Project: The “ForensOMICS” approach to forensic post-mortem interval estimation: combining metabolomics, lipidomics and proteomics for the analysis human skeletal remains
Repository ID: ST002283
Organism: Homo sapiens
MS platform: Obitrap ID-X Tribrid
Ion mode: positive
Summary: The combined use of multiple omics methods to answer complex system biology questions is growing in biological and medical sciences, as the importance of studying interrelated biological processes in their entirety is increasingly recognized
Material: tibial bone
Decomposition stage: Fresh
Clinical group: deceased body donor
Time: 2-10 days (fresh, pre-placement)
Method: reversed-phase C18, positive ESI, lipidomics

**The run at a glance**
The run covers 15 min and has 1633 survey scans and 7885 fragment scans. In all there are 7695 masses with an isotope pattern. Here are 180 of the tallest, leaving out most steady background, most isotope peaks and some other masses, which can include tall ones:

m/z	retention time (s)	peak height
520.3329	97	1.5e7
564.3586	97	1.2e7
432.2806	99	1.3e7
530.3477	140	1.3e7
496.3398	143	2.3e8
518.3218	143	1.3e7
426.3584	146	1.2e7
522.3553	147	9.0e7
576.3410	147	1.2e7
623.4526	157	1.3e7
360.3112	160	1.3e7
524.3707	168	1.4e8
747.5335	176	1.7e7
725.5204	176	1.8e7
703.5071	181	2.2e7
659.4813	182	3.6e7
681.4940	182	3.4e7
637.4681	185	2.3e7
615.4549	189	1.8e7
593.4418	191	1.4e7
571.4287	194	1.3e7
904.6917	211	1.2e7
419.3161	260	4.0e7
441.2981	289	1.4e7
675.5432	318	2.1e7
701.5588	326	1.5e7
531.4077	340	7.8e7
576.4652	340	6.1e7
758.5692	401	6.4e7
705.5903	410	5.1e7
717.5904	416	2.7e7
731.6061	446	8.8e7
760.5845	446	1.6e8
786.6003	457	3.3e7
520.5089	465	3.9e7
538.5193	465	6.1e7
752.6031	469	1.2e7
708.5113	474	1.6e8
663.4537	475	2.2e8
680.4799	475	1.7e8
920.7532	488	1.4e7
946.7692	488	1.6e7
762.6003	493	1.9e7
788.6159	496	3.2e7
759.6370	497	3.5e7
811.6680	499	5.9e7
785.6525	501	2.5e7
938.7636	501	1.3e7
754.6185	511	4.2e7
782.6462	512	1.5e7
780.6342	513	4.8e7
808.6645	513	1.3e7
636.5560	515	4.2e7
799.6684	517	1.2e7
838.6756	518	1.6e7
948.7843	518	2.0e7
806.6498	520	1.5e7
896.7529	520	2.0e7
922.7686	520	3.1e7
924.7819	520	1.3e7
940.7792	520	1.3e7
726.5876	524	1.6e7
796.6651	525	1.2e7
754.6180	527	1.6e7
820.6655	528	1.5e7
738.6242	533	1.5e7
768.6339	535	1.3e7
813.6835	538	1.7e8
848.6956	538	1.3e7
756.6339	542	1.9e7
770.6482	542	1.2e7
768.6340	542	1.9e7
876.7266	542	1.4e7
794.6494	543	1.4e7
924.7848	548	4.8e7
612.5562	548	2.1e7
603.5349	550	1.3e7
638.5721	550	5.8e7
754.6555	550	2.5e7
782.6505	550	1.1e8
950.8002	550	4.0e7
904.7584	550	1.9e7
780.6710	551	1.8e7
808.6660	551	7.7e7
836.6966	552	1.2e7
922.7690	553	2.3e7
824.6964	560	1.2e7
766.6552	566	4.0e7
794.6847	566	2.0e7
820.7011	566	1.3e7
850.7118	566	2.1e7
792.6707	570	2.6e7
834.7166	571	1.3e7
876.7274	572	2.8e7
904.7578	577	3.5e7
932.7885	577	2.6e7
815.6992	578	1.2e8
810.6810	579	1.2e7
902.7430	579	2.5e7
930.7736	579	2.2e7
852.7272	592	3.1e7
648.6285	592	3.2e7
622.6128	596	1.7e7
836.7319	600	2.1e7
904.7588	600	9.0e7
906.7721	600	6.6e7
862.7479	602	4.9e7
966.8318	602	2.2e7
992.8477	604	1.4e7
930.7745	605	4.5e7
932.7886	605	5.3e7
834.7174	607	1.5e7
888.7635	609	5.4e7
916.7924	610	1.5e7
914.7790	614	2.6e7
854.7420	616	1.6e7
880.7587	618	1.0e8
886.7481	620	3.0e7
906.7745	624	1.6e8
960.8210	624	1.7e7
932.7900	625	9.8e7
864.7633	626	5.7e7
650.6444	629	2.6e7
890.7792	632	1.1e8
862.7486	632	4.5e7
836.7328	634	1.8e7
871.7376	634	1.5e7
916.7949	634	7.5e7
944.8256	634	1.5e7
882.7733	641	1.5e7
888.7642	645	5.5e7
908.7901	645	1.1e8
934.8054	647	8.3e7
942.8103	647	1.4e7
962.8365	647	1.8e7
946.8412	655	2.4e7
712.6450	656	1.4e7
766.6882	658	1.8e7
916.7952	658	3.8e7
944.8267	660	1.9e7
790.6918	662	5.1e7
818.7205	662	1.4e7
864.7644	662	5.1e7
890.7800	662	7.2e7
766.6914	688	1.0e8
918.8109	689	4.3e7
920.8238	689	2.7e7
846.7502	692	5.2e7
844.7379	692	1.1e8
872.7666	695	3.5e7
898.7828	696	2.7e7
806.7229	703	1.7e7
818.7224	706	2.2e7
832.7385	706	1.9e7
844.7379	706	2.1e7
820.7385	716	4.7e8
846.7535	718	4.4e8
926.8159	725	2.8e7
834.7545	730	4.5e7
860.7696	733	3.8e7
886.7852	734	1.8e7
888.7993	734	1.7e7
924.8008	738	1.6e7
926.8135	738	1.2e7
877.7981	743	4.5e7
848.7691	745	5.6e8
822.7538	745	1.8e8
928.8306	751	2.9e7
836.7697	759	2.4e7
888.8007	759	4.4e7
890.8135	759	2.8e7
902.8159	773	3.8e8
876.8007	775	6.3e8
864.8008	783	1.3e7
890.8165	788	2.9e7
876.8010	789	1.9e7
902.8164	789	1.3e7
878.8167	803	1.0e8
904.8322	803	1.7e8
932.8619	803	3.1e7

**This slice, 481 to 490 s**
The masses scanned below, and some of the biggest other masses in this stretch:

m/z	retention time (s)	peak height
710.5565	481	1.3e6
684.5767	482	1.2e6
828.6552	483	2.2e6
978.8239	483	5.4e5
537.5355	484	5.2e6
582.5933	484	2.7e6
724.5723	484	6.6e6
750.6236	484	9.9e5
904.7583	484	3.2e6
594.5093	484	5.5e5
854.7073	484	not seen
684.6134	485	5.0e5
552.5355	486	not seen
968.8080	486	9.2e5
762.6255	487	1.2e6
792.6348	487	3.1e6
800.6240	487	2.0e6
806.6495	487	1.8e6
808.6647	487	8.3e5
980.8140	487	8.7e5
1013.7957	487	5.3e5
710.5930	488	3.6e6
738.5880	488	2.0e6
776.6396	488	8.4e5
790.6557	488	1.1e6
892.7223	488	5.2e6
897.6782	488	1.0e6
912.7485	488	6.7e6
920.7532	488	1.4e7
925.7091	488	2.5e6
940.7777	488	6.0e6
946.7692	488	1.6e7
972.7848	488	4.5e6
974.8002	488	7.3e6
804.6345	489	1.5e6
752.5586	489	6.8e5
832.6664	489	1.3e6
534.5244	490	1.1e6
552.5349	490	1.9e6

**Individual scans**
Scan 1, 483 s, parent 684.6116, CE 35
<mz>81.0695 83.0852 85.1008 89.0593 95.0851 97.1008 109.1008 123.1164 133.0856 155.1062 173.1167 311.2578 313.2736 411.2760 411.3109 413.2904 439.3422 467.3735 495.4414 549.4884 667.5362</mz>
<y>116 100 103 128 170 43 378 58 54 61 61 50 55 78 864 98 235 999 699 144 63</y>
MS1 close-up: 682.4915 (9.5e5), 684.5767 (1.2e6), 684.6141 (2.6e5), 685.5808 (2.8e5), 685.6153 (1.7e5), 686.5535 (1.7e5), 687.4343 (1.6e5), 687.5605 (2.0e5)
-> Tentative composition C41H82NO6+. Much of the strong signal is not assigned to this ion. The spectrum may be mixed.

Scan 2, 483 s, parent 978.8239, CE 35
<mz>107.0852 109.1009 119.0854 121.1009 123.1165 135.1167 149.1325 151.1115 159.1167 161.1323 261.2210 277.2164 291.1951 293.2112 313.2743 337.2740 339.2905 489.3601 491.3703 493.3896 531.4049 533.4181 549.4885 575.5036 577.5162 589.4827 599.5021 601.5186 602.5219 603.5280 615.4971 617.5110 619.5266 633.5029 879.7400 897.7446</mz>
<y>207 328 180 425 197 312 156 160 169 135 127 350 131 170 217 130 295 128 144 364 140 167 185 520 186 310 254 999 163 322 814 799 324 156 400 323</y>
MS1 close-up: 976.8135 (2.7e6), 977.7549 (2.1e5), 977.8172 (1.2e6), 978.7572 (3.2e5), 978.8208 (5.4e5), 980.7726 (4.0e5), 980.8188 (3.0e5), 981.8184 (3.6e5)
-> By mass alone: 161.1323 C12H17+, 159.1167 C12H15+, 151.1115 C10H15O+, 149.1325 C11H17+, 135.1167 C10H15+, 123.1165 C9H15+, 121.1009 C9H13+, 119.0854 C9H11+, 109.1009 C8H13+, 107.0852 C8H11+. Formula: undetermined. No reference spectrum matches.

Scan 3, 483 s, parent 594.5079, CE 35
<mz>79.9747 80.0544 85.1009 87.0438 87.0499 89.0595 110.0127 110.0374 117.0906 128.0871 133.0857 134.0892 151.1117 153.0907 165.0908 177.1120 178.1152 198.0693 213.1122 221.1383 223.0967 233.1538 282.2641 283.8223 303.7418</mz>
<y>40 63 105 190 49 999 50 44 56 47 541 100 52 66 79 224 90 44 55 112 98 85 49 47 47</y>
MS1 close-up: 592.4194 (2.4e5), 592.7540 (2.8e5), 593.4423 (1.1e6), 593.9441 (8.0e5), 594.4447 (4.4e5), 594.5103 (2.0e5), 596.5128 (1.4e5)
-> By mass alone: 165.0908 C10H13O2+, 151.1117 C10H15O+, 133.0857 C6H13O3+, 117.0906 C6H13O2+, 89.0595 C4H9O2+, 87.0438 C4H7O2+, 85.1009 C6H13+. Formula: undetermined. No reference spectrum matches. The spectrum may be mixed.

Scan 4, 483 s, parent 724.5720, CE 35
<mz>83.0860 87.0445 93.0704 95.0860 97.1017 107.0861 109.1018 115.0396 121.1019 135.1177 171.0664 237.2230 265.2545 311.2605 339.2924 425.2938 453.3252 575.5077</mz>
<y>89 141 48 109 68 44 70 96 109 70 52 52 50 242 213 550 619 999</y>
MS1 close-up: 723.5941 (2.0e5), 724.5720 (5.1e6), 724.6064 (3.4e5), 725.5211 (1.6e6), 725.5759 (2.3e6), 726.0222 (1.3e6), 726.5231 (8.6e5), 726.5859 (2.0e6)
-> Tentative composition C42H78NO8+.

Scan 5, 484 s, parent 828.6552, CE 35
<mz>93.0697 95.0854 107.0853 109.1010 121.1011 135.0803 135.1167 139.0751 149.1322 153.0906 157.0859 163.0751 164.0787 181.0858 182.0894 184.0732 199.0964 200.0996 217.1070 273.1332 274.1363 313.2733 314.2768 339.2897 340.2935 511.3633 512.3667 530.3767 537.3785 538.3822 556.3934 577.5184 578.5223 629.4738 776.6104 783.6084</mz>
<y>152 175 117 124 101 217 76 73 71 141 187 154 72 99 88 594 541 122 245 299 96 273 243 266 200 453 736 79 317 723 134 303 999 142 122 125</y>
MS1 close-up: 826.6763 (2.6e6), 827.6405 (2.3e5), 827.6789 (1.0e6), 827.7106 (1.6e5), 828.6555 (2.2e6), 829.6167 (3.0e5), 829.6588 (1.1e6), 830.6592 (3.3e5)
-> By mass alone: 157.0859 C8H13O3+, 149.1322 C11H17+, 135.1167 C10H15+, 135.0803 C9H11O+, 121.1011 C9H13+, 109.1010 C8H13+, 107.0853 C8H11+, 95.0854 C7H11+, 93.0697 C7H9+. Formula: undetermined. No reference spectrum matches.

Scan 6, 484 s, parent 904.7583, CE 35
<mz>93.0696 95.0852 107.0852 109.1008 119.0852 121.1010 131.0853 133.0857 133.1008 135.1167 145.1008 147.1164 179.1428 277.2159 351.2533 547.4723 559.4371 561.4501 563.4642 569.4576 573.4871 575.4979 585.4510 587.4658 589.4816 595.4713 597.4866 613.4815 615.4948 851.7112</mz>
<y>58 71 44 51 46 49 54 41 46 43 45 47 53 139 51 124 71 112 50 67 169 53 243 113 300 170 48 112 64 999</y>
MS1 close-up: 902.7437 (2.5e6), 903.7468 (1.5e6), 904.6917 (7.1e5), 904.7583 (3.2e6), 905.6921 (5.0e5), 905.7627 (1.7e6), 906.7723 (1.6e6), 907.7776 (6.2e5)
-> By mass alone: 131.0853 C10H11+, 109.1008 C8H13+, 95.0852 C7H11+, 93.0696 C7H9+. Formula: undetermined. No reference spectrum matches.

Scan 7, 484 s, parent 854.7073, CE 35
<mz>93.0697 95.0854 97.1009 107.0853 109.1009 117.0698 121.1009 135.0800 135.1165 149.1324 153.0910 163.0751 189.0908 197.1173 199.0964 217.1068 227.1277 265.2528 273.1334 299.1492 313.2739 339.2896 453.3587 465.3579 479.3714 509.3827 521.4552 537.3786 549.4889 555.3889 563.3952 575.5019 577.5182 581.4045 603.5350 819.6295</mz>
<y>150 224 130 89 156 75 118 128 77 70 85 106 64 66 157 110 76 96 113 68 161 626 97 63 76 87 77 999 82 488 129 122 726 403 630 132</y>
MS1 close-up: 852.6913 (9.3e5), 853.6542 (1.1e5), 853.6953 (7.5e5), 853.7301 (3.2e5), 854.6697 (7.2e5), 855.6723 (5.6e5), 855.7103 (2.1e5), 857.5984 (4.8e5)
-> Tentative composition C50H96NO9+.
Peaks: 603.5350 = C39H71O4+; 577.5182 = C37H69O4+; 575.5019 = C37H67O4+; 555.3889 = C31H55O8+; 521.4552 = C33H61O4+; 509.3827 = C30H53O6+; 479.3714 = C29H51O5+; 465.3579 = C28H49O5+; 339.2896 = C21H39O3+; 313.2739 = C19H37O3+; 299.1492 = C15H23O6+; 273.1334 = C13H21O6+; 265.2528 = C18H33O+; 227.1277 = C12H19O4+; 217.1068 = C10H17O5+; 199.0964 = C10H15O4+; 197.1173 = C11H17O3+; 189.0908 = C12H13O2+; 163.0751 = C10H11O2+; 153.0910 = C9H13O2+; 149.1324 = C11H17+; 135.1165 = C10H15+; 135.0800 = C9H11O+; 121.1009 = C9H13+; 117.0698 = C9H9+; 109.1009 = C8H13+; 107.0853 = C8H11+; 97.1009 = C7H13+; 95.0854 = C7H11+; 93.0697 = C7H9+

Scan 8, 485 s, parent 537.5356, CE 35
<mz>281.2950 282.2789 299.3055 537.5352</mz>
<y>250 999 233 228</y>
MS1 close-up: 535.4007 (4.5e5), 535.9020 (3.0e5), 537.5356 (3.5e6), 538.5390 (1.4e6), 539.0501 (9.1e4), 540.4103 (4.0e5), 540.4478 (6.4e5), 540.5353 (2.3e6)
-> [M+H]+ of C34H68N2O2; probably N-[2-(hexadecanoylamino)ethyl]hexadecanamide, CCCCCCCCCCCCCCCC(=O)NCCNC(=O)CCCCCCCCCCCCCCC or a near isomer.
Peaks: 537.5352 = C34H69N2O2+ precursor; 299.3055 = C18H39N2O+; 282.2789 = C18H36NO+; 281.2950 = C18H37N2+

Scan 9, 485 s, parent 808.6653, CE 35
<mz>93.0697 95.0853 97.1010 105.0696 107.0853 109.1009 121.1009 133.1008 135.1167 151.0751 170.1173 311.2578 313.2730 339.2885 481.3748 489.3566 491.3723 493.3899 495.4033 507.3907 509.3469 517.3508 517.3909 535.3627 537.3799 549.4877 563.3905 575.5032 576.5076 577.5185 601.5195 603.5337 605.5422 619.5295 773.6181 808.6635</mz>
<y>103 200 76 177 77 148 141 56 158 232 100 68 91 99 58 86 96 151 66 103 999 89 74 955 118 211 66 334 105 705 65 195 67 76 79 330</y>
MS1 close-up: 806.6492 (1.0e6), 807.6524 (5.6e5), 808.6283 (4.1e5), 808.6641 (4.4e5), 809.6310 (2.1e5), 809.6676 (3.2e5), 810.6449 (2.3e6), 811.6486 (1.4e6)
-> Tentative composition C48H90NO8+.
Peaks: 808.6635 = C48H90NO8+ precursor; 619.5295 = C39H71O5+; 603.5337 = C39H71O4+; 601.5195 = C39H69O4+; 577.5185 = C37H69O4+; 575.5032 = C37H67O4+; 549.4877 = C35H65O4+; 509.3469 = C29H49O7+; 507.3907 = C30H53NO5+•; 495.4033 = C30H55O5+; 491.3723 = C30H51O5+; 339.2885 = C21H39O3+; 313.2730 = C19H37O3+; 311.2578 = C19H35O3+; 170.1173 = C9H16NO2+; 151.0751 = C9H11O2+; 135.1167 = C10H15+; 133.1008 = C10H13+; 121.1009 = C9H13+; 109.1009 = C8H13+; 107.0853 = C8H11+; 105.0696 = C8H9+; 97.1010 = C7H13+; 95.0853 = C7H11+; 93.0697 = C7H9+

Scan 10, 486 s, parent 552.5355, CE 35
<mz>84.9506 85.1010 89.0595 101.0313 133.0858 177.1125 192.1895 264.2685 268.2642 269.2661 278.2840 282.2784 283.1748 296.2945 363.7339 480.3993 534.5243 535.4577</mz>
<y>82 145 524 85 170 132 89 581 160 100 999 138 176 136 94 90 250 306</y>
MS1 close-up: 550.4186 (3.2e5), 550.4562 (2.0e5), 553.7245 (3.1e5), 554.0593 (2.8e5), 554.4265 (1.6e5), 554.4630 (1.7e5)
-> Lipid: Cer 35:1;O2 (C35H69NO3, [M+H]+).
Peaks: 534.5243 = C35H68NO2+ (H2O lost); 296.2945 = C19H38NO+; 282.2784 = C18H36NO+; 278.2840 = C19H36N+; 264.2685 = C18H34N+; 85.1010 = C6H13+

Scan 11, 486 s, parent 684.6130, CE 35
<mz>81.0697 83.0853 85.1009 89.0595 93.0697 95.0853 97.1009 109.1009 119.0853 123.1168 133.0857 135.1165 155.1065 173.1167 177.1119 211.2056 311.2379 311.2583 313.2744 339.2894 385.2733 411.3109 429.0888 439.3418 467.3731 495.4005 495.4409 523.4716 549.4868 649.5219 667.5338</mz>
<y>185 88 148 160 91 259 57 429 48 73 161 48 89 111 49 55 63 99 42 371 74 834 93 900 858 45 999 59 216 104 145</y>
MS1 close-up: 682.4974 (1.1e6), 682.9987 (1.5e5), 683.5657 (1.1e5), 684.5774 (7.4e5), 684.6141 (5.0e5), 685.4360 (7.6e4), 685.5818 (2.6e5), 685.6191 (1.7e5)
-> Ion C41H82NO6+, likely [M+NH4]+ of C41H78O6; structure open. Much of the strong signal is not assigned to this ion. The spectrum may be mixed.

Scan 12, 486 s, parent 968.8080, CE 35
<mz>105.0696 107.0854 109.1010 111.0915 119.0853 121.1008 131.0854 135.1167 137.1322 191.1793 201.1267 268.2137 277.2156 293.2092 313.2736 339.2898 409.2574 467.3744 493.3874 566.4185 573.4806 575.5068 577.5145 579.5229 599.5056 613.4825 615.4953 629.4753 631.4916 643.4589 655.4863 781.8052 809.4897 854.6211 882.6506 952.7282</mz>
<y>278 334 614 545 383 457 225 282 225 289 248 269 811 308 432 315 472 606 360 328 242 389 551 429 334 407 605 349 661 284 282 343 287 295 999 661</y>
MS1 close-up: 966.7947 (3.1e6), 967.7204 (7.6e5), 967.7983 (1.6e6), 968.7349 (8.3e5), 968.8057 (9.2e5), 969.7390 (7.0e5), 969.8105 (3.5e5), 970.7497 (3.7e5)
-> By mass alone: 137.1322 C10H17+, 135.1167 C10H15+, 131.0854 C10H11+, 121.1008 C9H13+, 119.0853 C9H11+, 111.0915 C6H11N2+, 109.1010 C8H13+, 107.0854 C8H11+, 105.0696 C8H9+. Formula: undetermined. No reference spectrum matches.

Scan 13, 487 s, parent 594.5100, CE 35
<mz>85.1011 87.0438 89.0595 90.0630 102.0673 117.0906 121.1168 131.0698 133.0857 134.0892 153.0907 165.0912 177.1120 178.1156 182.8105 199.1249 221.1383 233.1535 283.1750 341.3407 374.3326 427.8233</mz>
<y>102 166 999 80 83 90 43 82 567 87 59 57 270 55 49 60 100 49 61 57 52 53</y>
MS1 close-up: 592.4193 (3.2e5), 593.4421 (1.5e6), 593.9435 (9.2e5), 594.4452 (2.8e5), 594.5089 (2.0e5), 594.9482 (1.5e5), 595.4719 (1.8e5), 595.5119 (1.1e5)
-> By mass alone: 165.0912 C10H13O2+, 133.0857 C6H13O3+, 131.0698 C6H11O3+, 117.0906 C6H13O2+, 89.0595 C4H9O2+, 87.0438 C4H7O2+, 85.1011 C6H13+. Formula: undetermined. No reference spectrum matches. The spectrum may be mixed.

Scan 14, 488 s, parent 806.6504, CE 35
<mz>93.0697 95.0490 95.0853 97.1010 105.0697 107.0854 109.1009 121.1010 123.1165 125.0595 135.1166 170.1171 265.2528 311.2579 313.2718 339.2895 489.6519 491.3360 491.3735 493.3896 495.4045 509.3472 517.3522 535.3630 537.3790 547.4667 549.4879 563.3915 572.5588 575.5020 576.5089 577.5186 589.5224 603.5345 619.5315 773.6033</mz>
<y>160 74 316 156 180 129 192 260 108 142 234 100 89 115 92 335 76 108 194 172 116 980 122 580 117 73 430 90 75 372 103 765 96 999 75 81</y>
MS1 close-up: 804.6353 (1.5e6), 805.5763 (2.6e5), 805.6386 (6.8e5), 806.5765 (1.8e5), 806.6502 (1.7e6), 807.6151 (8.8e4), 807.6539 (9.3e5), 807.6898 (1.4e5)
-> Tentative composition C48H88NO8+.
Peaks: 603.5345 = C39H71O4+; 577.5186 = C37H69O4+; 576.5089 = C37H68O4+•; 575.5020 = C37H67O4+; 572.5588 = C35H74NO4+; 563.3915 = C33H55O7+; 549.4879 = C35H65O4+; 537.3790 = C31H53O7+; 535.3630 = C31H51O7+; 509.3472 = C29H49O7+; 495.4045 = C30H55O5+; 493.3896 = C30H53O5+; 491.3735 = C30H51O5+; 491.3360 = C29H47O6+; 339.2895 = C21H39O3+; 313.2718 = C19H37O3+; 311.2579 = C19H35O3+; 265.2528 = C18H33O+; 170.1171 = C9H16NO2+; 135.1166 = C10H15+; 125.0595 = C7H9O2+; 123.1165 = C9H15+; 121.1010 = C9H13+; 109.1009 = C8H13+; 107.0854 = C8H11+; 105.0697 = C8H9+; 97.1010 = C7H13+; 95.0853 = C7H11+; 95.0490 = C6H7O+; 93.0697 = C7H9+

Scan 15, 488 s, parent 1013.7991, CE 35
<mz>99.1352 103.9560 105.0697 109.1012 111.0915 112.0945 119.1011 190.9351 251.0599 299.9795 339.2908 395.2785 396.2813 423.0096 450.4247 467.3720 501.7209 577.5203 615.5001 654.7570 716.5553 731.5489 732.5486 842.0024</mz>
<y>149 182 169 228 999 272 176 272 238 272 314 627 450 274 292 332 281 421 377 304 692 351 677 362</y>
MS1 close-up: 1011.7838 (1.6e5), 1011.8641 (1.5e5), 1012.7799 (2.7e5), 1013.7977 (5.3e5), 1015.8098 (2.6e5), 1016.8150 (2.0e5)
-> By mass alone: 111.0915 C6H11N2+, 109.1012 C8H13+, 105.0697 C8H9+. Formula: undetermined. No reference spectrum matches.

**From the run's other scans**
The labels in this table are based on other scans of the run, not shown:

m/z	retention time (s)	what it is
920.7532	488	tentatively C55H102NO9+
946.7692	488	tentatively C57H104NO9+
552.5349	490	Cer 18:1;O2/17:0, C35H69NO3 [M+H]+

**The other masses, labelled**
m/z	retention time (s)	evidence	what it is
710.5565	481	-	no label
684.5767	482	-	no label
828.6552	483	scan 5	no label
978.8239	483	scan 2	no label
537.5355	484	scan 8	likely N-[2-(hexadecanoylamino)ethyl]hexadecanamide or an isomer, C34H68N2O2 [M+H]+, usually a lab contaminant
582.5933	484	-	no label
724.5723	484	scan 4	tentatively C42H78NO8+
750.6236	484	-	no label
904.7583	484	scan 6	no label
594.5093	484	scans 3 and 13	no label
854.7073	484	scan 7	tentatively C50H96NO9+ (not in the survey scan, so doubtful)
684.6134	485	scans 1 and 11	probably C41H78O6 [M+NH4]+ (the spectrum may be mixed)
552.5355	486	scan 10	Cer 35:1;O2, C35H69NO3 [M+H]+ (not in the survey scan, so doubtful)
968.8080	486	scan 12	no label
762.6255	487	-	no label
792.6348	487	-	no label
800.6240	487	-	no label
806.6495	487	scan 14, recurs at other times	tentatively C48H88NO8+ (perhaps background, or a peak's tail)
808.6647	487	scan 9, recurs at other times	tentatively C48H90NO8+ (perhaps background, or a peak's tail)
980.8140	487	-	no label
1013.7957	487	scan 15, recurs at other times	no label (perhaps background, or a peak's tail)
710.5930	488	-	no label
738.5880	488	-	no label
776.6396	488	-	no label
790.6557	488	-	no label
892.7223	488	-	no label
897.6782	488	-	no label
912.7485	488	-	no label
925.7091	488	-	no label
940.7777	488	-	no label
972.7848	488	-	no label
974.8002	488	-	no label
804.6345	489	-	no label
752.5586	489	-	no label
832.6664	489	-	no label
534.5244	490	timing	probably [M+H-H2O]+ of the molecule that gives 552.5349 (Cer 18:1;O2/17:0)

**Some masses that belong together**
- At 490 s, 2 masses probably come from one molecule, Cer 18:1;O2/17:0 (C35H69NO3): 552.5349 [M+H]+ and 534.5244 [M+H-H2O]+.